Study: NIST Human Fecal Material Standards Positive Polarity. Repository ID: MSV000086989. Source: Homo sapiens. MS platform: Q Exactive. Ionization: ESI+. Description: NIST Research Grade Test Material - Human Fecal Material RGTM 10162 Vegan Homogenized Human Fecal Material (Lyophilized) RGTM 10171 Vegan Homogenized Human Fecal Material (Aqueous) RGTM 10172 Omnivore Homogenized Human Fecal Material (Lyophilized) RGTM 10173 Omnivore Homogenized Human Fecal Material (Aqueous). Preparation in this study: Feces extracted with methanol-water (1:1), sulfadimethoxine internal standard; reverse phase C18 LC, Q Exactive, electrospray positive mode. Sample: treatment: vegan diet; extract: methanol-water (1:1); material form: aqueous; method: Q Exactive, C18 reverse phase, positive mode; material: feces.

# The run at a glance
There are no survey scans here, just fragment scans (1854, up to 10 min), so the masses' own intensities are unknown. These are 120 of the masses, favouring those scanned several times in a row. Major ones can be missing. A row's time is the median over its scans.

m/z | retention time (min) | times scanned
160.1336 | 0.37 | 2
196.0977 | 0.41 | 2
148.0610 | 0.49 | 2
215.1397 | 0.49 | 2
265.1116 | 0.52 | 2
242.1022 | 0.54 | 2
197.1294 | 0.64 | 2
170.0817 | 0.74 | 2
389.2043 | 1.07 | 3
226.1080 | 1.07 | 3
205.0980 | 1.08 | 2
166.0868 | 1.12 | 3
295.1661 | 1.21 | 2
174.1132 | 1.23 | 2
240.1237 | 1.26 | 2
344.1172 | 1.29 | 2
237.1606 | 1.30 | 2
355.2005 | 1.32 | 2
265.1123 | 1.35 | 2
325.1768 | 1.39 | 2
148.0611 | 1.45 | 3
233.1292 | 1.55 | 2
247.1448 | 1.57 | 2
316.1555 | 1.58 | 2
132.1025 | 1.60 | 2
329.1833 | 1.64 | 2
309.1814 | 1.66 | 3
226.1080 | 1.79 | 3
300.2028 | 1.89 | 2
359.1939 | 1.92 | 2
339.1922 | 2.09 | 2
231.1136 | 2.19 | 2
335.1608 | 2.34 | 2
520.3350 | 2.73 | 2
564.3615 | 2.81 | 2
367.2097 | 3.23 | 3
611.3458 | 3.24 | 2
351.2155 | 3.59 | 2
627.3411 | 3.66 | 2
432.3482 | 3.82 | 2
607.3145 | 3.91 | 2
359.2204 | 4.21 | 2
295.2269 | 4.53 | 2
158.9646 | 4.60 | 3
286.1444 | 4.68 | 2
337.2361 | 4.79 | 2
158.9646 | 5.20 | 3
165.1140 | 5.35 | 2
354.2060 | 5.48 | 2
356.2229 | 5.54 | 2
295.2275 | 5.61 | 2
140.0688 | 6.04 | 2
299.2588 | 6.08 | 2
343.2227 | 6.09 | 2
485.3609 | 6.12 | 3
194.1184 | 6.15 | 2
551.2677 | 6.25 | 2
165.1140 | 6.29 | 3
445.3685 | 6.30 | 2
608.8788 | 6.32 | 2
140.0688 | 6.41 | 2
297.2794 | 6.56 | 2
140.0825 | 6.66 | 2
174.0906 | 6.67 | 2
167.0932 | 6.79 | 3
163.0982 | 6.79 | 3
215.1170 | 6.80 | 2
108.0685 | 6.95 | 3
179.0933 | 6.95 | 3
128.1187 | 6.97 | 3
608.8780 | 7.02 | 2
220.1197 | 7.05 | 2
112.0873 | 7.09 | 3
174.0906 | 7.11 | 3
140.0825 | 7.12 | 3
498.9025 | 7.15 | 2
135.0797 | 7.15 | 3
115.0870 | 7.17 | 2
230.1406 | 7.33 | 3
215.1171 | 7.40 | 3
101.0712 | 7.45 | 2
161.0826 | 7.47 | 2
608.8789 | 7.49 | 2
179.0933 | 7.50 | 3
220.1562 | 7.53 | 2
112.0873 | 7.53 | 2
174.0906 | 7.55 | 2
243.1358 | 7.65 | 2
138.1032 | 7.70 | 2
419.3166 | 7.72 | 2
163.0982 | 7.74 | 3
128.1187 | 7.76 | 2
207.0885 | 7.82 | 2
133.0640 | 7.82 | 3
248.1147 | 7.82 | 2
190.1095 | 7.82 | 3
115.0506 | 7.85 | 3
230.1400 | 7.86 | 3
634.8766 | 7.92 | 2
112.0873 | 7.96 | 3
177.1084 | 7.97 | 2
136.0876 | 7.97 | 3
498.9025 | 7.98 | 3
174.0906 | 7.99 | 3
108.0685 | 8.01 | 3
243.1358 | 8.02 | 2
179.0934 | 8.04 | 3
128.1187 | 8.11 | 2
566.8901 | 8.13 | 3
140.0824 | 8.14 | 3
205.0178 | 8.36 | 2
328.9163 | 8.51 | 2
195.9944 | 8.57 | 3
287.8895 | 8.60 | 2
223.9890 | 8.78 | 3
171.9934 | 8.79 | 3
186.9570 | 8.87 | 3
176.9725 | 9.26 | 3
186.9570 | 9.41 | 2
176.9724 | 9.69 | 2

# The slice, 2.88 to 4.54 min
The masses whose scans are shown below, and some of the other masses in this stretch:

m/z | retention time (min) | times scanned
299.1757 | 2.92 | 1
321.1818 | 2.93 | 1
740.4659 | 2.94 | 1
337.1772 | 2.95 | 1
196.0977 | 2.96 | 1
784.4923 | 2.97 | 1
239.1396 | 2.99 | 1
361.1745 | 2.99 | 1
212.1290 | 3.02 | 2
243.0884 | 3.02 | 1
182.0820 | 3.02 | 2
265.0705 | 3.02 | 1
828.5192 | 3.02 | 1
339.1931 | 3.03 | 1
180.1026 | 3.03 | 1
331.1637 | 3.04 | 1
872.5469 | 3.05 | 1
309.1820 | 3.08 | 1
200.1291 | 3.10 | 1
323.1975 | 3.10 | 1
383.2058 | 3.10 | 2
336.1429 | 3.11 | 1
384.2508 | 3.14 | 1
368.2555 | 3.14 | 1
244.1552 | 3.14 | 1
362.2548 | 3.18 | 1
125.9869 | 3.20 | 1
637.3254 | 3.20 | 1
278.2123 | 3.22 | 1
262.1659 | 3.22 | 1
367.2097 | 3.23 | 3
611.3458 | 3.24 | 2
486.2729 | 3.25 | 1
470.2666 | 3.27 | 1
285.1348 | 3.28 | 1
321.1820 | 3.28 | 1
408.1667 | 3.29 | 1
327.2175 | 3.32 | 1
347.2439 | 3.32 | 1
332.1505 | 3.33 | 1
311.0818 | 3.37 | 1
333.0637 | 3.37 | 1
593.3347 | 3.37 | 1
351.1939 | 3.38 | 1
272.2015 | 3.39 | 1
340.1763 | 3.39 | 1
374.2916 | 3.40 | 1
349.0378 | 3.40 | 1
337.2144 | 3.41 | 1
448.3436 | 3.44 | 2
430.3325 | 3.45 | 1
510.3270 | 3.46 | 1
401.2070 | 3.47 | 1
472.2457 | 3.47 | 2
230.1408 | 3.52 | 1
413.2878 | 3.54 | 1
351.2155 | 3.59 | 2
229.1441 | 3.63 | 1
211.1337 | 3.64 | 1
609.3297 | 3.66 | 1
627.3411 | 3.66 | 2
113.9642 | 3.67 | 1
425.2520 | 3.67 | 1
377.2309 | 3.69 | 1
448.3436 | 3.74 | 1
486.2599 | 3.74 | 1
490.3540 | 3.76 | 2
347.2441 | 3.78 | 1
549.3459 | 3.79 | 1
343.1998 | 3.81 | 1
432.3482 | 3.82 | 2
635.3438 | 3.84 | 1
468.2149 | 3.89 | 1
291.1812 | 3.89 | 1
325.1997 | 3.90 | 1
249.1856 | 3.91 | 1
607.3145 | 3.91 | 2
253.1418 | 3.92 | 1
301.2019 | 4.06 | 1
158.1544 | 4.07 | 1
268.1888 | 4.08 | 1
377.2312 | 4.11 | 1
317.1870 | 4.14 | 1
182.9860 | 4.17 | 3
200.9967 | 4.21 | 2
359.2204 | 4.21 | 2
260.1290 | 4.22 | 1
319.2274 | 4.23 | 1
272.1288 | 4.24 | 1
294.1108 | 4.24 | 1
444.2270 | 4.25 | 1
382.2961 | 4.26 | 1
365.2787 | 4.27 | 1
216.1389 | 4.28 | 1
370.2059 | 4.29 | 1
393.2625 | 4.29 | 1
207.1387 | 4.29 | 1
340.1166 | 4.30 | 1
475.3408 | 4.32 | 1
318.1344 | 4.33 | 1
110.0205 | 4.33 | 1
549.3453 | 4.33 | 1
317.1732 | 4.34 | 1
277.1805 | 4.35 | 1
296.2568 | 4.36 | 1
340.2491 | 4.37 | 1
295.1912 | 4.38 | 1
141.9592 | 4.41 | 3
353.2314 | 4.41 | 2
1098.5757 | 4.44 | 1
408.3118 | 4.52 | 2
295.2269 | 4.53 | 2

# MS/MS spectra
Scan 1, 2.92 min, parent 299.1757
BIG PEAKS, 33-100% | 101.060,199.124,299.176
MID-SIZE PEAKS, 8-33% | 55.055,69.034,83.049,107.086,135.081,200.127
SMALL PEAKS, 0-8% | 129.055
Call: By mass alone: 135.081 C9H11O+, 101.060 C5H9O2+, 83.049 C5H7O+, 69.034 C4H5O+, 55.055 C4H7+. Tentative formulas, best first: C18H23N2O2+, score 0.39.

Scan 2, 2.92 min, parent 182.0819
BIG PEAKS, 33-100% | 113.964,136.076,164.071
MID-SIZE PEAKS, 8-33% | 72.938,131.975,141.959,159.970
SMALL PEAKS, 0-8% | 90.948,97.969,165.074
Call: Mass differences fit H2O to 164.071, CH2O2 to 136.076. Best ion formula, uncertain: C9H12NO3+. Some main peaks are unassigned, so the spectrum may be mixed.

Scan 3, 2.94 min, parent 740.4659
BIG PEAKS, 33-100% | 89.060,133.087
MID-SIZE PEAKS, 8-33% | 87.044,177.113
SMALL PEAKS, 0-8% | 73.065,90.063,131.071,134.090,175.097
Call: [M+NH4]+ of C32H66O17, probably HO-PEG16-OH, OCCOCCOCCOCCOCCOCCOCCOCCOCCOCCOCCOCCOCCOCCOCCOCCO. Likely class: Organooxygen compounds.
Chance of each structure for C32H66O17 [M+NH4]+: HO-PEG16-OH, OCCOCCOCCOCCOCCOCCOCCOCCOCCOCCOCCOCCOCCOCCOCCOCCO: 0.84; something else: 0.16

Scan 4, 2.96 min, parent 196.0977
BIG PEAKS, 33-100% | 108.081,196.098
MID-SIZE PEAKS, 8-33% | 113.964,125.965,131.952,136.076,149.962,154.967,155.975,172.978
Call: Mass differences fit C2H4O2 to 136.076. Best ion formula, uncertain: C10H14NO3+. This spectrum alone may not be enough to confirm it.
Chance of each structure for C10H13NO3 [M+H]+: 3-(5-formyl-2,4-dimethyl-1H-pyrrol-3-yl)propanoic acid, Cc1[nH]c(C=O)c(C)c1CCC(=O)O: 0.27; methyl 3-(2-formyl-4-methyl-1H-pyrrol-3-yl)propanoate, COC(=O)CCc1c(C)c[nH]c1C=O: 0.04; 3-(4-ethyl-5-formyl-1H-pyrrol-3-yl)propanoic acid, CCc1c(CCC(=O)O)c[nH]c1C=O: 0.03; something else: 0.66

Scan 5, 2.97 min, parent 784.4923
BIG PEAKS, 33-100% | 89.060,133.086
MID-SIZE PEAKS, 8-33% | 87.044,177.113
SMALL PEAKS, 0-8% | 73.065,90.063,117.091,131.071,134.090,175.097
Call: [M+NH4]+ of C34H70O18, probably HO-PEG17-OH, OCCOCCOCCOCCOCCOCCOCCOCCOCCOCCOCCOCCOCCOCCOCCOCCOCCO. Likely class: Organooxygen compounds.
Chance of each structure for C34H70O18 [M+NH4]+: HO-PEG17-OH, OCCOCCOCCOCCOCCOCCOCCOCCOCCOCCOCCOCCOCCOCCOCCOCCOCCO: 0.87; something else: 0.13

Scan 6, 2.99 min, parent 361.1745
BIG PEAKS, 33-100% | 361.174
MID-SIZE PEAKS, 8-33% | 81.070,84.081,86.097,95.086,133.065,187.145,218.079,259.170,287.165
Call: Best ion formula, uncertain: C17H26N2NaO5+. This ion alone may not settle the call.

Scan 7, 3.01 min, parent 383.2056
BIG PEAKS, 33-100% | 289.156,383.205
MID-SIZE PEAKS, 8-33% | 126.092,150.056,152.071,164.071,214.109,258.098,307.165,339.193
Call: By mass alone: 152.071 C8H10NO2+, 126.092 C7H12NO+.

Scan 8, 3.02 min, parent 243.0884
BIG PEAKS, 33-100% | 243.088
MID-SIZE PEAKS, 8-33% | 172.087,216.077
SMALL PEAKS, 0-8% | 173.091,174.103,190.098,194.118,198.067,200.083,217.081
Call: [M+H]+ of lumichrome (C12H10N4O2); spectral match. Cc1cc2nc3[nH]c(=O)[nH]c(=O)c3nc2cc1C

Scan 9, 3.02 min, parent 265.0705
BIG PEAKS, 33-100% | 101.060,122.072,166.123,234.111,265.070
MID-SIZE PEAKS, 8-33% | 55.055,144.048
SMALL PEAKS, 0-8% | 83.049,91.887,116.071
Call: Elutes with scan 8, and the two masses fit one molecule, C12H10N4O2, as [M+H]+ there and [M+Na]+ here. That would make the ion C12H10N4NaO2+.

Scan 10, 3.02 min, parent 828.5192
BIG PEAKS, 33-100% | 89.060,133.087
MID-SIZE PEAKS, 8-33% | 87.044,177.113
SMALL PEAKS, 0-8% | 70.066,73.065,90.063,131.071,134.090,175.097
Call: [M+NH4]+ of C36H74O19, probably OCCOCCOCCOCCOCCOCCOCCOCCOCCOCCOCCOCCOCCOCCOCCOCCOCCOCCO. Likely class: Organooxygen compounds.
Chance of each structure for C36H74O19 [M+NH4]+: OCCOCCOCCOCCOCCOCCOCCOCCOCCOCCOCCOCCOCCOCCOCCOCCOCCOCCO: 0.70; something else: 0.30

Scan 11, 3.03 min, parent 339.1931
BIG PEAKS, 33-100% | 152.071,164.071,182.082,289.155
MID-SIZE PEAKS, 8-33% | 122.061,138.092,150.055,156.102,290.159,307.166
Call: By mass alone: 156.102 C8H14NO2+, 152.071 C8H10NO2+, 138.092 C8H12NO+, 122.061 C7H8NO+. Tentative formulas, best first: C17H27N2O5+, score 0.67. Top candidate: [M+H]+ of C17H26N2O5.

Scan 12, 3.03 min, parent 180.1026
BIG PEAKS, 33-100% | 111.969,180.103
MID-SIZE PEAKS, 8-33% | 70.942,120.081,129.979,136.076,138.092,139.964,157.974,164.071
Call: Mass differences fit C2H2O to 138.092, C2H4O2 to 120.081. Best ion formula, uncertain: C10H14NO2+.

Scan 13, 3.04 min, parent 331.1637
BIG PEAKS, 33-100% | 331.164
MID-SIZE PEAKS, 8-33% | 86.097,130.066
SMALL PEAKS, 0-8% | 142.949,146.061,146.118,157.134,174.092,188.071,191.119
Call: Best ion formula, uncertain: C16H24N2NaO4+. This scan alone may not settle the call.

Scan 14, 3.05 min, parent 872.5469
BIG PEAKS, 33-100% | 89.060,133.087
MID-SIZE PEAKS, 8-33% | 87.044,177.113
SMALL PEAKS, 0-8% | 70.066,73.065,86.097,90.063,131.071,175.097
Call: [M+NH4]+ of C38H78O20, probably OCCOCCOCCOCCOCCOCCOCCOCCOCCOCCOCCOCCOCCOCCOCCOCCOCCOCCOCCO. Likely class: Organooxygen compounds.
Chance of each structure for C38H78O20 [M+NH4]+: OCCOCCOCCOCCOCCOCCOCCOCCOCCOCCOCCOCCOCCOCCOCCOCCOCCOCCOCCO: 0.72; something else: 0.28

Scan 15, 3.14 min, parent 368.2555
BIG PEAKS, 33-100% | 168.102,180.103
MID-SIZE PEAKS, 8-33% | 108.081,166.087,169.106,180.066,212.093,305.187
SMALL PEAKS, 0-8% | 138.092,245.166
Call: Best ion formula, uncertain: C19H34N3O4+.

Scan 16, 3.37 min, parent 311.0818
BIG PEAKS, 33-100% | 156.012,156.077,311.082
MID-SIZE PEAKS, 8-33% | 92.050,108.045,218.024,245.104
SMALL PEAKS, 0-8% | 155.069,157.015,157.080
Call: Sulfadimethoxine, C12H14N4O4S, [M+H]+, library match (level 2). SMILES COc1cc(NS(=O)(=O)c2ccc(N)cc2)nc(OC)n1 Alternative with the same formula: Sulfadoxine (COc1ncnc(NS(=O)(=O)c2ccc(N)cc2)c1OC).

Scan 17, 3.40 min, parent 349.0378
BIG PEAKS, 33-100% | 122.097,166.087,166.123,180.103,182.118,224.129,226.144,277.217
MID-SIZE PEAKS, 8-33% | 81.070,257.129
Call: Comes out with scan 16, and together they fit one molecule, C12H14N4O4S, as [M+H]+ there and [M+K]+ here. That would make the ion C12H14KN4O4S+.

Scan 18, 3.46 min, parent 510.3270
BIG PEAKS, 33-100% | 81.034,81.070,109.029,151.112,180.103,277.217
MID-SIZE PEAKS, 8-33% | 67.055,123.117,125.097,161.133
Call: Best ion formula, uncertain: C24H48NO10+. This scan alone may not settle the call.

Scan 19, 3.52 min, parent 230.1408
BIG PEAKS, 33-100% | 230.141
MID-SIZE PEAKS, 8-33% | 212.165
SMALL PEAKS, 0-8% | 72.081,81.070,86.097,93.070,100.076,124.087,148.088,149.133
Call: Best ion formula, uncertain: C12H16N5+.

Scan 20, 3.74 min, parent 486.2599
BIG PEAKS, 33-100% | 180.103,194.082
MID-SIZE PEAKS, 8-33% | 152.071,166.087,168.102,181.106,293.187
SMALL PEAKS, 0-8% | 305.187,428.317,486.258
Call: Ion C26H36N3O6+, likely [M+H]+ of C26H35N3O6; structure open.
Chance of each structure for C26H35N3O6 [M+H]+: CCC1C(=O)NC(Cc2[nH]c(Cc3[nH]c(C=O)c(C)c3CCC(=O)O)c(CCC(=O)O)c2C)C1C (in silico): 0.12; something else: 0.88

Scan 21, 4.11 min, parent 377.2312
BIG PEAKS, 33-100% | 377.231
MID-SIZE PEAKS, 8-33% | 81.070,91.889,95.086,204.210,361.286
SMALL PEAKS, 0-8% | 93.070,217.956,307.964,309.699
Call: Best ion formula, uncertain: C20H34NaO5+. This ion alone may not settle the call.

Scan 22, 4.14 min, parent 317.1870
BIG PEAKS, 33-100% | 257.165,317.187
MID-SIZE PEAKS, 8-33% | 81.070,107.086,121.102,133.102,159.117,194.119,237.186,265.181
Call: Mass differences fit C2H4O2 to 257.165. Ion C18H25N2O3+, likely [M+H]+ of C18H24N2O3; structure open. This scan alone may not settle the call.

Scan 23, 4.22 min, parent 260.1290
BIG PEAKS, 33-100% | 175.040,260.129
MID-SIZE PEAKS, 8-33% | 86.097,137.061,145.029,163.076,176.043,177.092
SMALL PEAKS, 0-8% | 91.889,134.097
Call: [M+H]+ of C15H17NO3; best candidate, uncertain: Ilepcimide, O=C(C=Cc1ccc2c(c1)OCO2)N1CCCCC1.
Chance of each structure for C15H17NO3 [M+H]+: Ilepcimide, O=C(C=Cc1ccc2c(c1)OCO2)N1CCCCC1: 0.64; something else: 0.36

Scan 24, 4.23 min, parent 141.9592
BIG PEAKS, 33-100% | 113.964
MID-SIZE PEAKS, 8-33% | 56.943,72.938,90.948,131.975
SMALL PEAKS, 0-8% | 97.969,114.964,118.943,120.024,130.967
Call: Likely inorganic or metal-containing ion.

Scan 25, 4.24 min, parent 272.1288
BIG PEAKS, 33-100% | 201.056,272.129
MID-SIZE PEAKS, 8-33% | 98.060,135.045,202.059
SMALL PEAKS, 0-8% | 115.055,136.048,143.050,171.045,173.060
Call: Level 2: Piperyline | C16H17NO3 | [M+H]+ | C(=CC=Cc1ccc2c(c1)OCO2)C(=O)N1CCCC1. Compound class: Benzodioxoles.

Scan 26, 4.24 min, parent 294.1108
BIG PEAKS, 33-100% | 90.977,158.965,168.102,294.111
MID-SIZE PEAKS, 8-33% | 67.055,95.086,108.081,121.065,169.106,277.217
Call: Comes out with scan 25, and the two masses fit one molecule, C16H17NO3, as [M+H]+ there and [M+Na]+ here. So this ion is probably C16H17NNaO3+.

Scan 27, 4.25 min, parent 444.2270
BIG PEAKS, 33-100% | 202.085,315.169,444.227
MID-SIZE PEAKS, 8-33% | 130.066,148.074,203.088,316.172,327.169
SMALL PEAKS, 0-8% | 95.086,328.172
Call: Best ion formula, uncertain: C25H31N3NaO3+. This scan alone may not settle the call.

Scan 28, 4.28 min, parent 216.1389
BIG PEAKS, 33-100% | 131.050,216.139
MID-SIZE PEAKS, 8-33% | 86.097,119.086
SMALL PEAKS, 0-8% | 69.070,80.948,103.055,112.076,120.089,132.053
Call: [M+H]+ of C14H17NO; best candidate, uncertain: N-Cinnamoylpiperidine, O=C(C=Cc1ccccc1)N1CCCCC1. Likely class: Cinnamic acids and derivatives.
Chance of each structure for C14H17NO [M+H]+: N-Cinnamoylpiperidine, O=C(C=Cc1ccccc1)N1CCCCC1: 0.68; something else: 0.32

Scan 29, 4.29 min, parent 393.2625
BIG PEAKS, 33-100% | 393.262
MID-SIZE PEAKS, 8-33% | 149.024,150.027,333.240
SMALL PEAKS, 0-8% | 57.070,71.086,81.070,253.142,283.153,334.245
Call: Mass differences fit C2H4O2 to 333.240. Ion C21H38NaO5+, likely [M+Na]+ of C21H38O5; structure open.

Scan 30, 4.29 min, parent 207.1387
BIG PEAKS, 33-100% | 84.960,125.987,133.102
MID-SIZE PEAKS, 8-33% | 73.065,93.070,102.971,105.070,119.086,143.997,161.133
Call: Mass differences fit CH2O2 to 161.133. Ion formula C13H19O2+; adduct and structure open. This scan alone may not settle the call. Some main peaks are unassigned, so the spectrum may be mixed.

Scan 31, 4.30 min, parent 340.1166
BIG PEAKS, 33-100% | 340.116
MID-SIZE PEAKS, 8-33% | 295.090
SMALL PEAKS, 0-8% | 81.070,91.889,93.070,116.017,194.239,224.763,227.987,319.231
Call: Ion formula C17H19NNaO5+; adduct and structure open. This ion alone may not settle the call.

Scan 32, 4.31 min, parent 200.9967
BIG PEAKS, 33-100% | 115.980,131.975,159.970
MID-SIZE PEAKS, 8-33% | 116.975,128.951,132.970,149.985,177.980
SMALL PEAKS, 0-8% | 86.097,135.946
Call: Likely inorganic or metal-containing ion.

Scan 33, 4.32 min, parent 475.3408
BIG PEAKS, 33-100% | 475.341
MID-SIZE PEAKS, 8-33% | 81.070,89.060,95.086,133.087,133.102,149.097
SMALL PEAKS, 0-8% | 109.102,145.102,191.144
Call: Ion C27H48NaO5+, likely [M+Na]+ of C27H48O5; structure open. This scan alone may not settle the call.

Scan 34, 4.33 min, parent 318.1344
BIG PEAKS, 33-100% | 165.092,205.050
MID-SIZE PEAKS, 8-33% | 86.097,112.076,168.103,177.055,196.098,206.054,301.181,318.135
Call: [M+H]+ of C17H19NO5, probably Piperodione, O=C(CCC(=O)c1ccc2c(c1)OCO2)C(=O)N1CCCCC1.
Chance of each structure for C17H19NO5 [M+H]+: Piperodione, O=C(CCC(=O)c1ccc2c(c1)OCO2)C(=O)N1CCCCC1: 0.75; something else: 0.25

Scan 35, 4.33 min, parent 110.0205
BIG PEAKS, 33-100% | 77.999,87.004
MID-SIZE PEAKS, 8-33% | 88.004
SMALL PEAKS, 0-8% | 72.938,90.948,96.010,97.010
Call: Likely inorganic or metal-containing ion. This scan alone may not settle the call.

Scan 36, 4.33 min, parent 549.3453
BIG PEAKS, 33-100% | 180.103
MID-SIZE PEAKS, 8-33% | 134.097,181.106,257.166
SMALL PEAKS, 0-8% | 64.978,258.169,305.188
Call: By mass alone: 134.097 C9H12N+. Tentative formulas, best first: C32H45N4O4+, score 0.21.

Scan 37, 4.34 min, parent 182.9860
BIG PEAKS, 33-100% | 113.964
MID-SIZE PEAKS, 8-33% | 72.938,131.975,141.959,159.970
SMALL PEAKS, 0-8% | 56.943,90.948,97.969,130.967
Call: Likely inorganic or metal-containing ion.

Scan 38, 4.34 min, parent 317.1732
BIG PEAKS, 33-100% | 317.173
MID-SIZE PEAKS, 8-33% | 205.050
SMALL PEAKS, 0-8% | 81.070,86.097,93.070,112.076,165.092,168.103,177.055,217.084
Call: By mass alone: 168.103 C9H14NO2+, 165.092 C10H13O2+, 112.076 C6H10NO+, 86.097 C5H12N+, 81.070 C6H9+. Possible markers: 86.097 (leucine or isoleucine immonium).

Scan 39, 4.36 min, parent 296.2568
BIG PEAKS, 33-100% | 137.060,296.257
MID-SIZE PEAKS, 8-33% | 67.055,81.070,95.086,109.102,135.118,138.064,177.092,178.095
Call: Best ion formula, uncertain: C16H35NNaO2+. This ion alone may not settle the call.

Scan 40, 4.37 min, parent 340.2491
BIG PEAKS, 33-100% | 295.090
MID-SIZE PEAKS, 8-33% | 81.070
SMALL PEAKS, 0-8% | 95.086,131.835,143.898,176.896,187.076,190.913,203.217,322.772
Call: Best ion formula, uncertain: C19H34NO4+. This scan alone may not settle the call. Some main peaks are unassigned, so the spectrum may be mixed.

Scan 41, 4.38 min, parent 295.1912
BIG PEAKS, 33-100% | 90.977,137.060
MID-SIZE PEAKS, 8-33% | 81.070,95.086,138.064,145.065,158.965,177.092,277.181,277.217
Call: Mass differences fit H2O to 277.181. [M+H]+ of C17H26O4; a weak lead is 6-Gingerol, CCCCCC(O)CC(=O)CCc1ccc(O)c(OC)c1 or something close to it.
Chance of each structure for C17H26O4 [M+H]+: 6-Gingerol, CCCCCC(O)CC(=O)CCc1ccc(O)c(OC)c1: 0.36; Nordihydrocapsiate, COc1cc(COC(=O)CCCCCC(C)C)ccc1O: 0.04; something else: 0.60

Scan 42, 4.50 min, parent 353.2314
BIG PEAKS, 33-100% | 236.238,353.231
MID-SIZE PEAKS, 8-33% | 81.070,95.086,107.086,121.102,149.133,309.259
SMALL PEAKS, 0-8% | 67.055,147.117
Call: Ion C18H34NaO5+, likely [M+Na]+ of C18H34O5; structure open.

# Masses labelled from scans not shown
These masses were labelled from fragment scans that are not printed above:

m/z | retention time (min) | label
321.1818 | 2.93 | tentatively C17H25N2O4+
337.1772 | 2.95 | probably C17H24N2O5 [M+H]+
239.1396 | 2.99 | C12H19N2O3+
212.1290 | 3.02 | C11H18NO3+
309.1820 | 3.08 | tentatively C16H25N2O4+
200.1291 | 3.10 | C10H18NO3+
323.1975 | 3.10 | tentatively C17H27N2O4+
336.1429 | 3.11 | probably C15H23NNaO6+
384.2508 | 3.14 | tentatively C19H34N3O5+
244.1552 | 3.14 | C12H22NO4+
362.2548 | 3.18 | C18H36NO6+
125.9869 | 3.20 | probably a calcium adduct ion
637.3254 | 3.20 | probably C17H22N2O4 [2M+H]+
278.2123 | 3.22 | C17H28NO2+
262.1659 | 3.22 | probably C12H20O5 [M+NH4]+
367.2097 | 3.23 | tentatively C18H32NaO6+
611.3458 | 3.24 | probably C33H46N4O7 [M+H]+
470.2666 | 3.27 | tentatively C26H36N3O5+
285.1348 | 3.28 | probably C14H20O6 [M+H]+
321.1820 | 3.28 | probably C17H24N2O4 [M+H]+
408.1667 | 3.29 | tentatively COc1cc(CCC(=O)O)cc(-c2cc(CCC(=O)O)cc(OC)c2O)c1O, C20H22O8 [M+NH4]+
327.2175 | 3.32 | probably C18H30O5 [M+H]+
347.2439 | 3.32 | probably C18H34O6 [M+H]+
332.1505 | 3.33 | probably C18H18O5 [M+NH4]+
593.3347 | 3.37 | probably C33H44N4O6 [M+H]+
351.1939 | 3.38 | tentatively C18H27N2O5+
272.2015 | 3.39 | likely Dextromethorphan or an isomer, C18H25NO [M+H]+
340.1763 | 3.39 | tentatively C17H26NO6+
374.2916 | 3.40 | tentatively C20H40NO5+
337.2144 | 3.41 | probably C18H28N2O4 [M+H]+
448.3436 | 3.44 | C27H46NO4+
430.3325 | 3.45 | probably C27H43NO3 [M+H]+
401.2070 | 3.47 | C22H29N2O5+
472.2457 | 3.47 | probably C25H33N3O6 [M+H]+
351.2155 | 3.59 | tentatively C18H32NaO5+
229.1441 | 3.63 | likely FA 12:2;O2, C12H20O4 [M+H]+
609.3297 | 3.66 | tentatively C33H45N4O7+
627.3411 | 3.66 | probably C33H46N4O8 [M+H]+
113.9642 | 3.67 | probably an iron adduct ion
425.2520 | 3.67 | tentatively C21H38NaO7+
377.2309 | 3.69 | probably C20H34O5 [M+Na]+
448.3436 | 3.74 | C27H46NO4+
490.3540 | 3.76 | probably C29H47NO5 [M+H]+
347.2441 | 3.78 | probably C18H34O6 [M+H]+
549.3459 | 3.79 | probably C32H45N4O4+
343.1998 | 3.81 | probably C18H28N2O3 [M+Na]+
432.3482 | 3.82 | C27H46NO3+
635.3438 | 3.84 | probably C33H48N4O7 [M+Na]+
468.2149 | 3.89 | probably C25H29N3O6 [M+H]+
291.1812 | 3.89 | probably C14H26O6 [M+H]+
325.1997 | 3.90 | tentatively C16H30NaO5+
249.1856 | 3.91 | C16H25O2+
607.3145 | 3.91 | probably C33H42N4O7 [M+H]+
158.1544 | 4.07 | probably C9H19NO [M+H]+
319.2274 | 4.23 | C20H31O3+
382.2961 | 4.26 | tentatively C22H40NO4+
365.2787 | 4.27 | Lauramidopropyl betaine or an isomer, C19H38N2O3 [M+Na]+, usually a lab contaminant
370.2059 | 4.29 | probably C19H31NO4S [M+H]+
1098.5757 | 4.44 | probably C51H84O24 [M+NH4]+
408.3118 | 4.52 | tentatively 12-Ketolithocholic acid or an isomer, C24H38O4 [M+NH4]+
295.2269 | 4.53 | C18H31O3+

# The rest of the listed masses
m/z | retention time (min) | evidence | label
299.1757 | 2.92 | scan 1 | unlabelled
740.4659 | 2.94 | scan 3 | likely HO-PEG16-OH, C32H66O17 [M+NH4]+, usually a lab contaminant
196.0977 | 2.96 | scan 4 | tentatively C10H14NO3+
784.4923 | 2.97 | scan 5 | likely HO-PEG17-OH, C34H70O18 [M+NH4]+, usually a lab contaminant
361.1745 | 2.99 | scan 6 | tentatively C17H26N2NaO5+
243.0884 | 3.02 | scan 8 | putatively lumichrome, C12H10N4O2 [M+H]+
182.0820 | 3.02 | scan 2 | tentatively C9H12NO3+ (the spectrum may be mixed)
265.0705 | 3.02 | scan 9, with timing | probably [M+Na]+ of the molecule that gives 243.0884 (putatively lumichrome)
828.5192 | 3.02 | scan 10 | likely OCCOCCOCCOCCOCCOCCOCCOCCOCCOCCOCCOCCOCCOCCOCCOCCOCCOCCO, C36H74O19 [M+NH4]+, usually a lab contaminant
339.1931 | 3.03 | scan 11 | unlabelled
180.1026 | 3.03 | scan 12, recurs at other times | tentatively C10H14NO2+ (perhaps background, or a peak's tail)
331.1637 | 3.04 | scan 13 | tentatively C16H24N2NaO4+
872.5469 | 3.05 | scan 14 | likely OCCOCCOCCOCCOCCOCCOCCOCCOCCOCCOCCOCCOCCOCCOCCOCCOCCOCCOCCO, C38H78O20 [M+NH4]+, usually a lab contaminant
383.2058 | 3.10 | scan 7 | unlabelled
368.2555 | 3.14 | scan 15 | tentatively C19H34N3O4+
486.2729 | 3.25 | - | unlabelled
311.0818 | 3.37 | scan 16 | putatively Sulfadimethoxine or an isomer, C12H14N4O4S [M+H]+, often an added standard
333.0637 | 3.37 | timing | probably [M+Na]+ of the molecule that gives 311.0818 (putatively Sulfadimethoxine or an isomer), often an added standard
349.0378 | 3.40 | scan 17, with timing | probably [M+K]+ of the molecule that gives 311.0818 (putatively Sulfadimethoxine or an isomer), often an added standard
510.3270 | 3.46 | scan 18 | tentatively C24H48NO10+
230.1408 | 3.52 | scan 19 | tentatively C12H16N5+
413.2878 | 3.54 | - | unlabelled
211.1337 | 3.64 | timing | probably [M+H-H2O]+ of the molecule that gives 229.1441 (likely FA 12:2;O2)
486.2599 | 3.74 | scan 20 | probably C26H35N3O6 [M+H]+
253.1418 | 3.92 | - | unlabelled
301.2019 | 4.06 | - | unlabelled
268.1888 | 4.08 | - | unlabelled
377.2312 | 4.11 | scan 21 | tentatively C20H34NaO5+
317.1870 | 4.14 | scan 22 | probably C18H24N2O3 [M+H]+
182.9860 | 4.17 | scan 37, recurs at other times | probably an inorganic or metal-containing ion (perhaps background, or a peak's tail)
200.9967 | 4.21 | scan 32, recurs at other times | probably an inorganic or metal-containing ion (perhaps background, or a peak's tail)
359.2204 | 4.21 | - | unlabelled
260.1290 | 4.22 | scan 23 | tentatively Ilepcimide, C15H17NO3 [M+H]+
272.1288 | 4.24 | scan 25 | putatively Piperyline, C16H17NO3 [M+H]+
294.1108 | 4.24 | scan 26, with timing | probably [M+Na]+ of the molecule that gives 272.1288 (putatively Piperyline)
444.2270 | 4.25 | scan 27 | tentatively C25H31N3NaO3+
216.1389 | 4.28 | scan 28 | tentatively N-Cinnamoylpiperidine, C14H17NO [M+H]+
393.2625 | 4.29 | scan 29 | probably C21H38O5 [M+Na]+
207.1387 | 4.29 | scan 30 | probably C13H19O2+ (the spectrum may be mixed)
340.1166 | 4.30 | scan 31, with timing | probably [M+Na]+ of the molecule that gives 318.1344 (likely Piperodione)
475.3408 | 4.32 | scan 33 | probably C27H48O5 [M+Na]+
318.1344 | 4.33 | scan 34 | likely Piperodione, C17H19NO5 [M+H]+
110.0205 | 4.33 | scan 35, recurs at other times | probably an inorganic or metal-containing ion (perhaps background, or a peak's tail)
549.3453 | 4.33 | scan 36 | unlabelled
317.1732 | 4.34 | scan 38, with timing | probably [M+Na]+ of the molecule that gives 295.1912 (tentatively 6-Gingerol or an isomer)
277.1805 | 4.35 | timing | probably [M+H-H2O]+ of the molecule that gives 295.1912 (tentatively 6-Gingerol or an isomer)
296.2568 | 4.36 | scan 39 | tentatively C16H35NNaO2+
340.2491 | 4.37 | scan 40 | tentatively C19H34NO4+ (the spectrum may be mixed)
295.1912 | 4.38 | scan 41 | tentatively 6-Gingerol or an isomer, C17H26O4 [M+H]+
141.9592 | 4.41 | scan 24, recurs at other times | probably an inorganic or metal-containing ion (perhaps background, or a peak's tail)
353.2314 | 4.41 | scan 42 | probably C18H34O5 [M+Na]+

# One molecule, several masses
- At 3.02 min, 2 masses probably come from one molecule, putatively lumichrome (C12H10N4O2): 243.0884 [M+H]+ and 265.0705 [M+Na]+.
- At 3.37 min, 3 masses probably come from one molecule, putatively Sulfadimethoxine or an isomer (C12H14N4O4S), often an added standard: 311.0818 [M+H]+, 333.0637 [M+Na]+ and 349.0378 [M+K]+.
- At 3.63 min, 2 masses probably come from one molecule, likely FA 12:2;O2 (C12H20O4): 229.1441 [M+H]+ and 211.1337 [M+H-H2O]+.
- At 4.24 min, 2 masses probably come from one molecule, putatively Piperyline (C16H17NO3): 272.1288 [M+H]+ and 294.1108 [M+Na]+.
- At 4.33 min, 2 masses probably come from one molecule, likely Piperodione (C17H19NO5): 318.1344 [M+H]+ and 340.1166 [M+Na]+.
- At 4.38 min, 3 masses probably come from one molecule, tentatively 6-Gingerol or an isomer (C17H26O4): 295.1912 [M+H]+, 317.1732 [M+Na]+ and 277.1805 [M+H-H2O]+.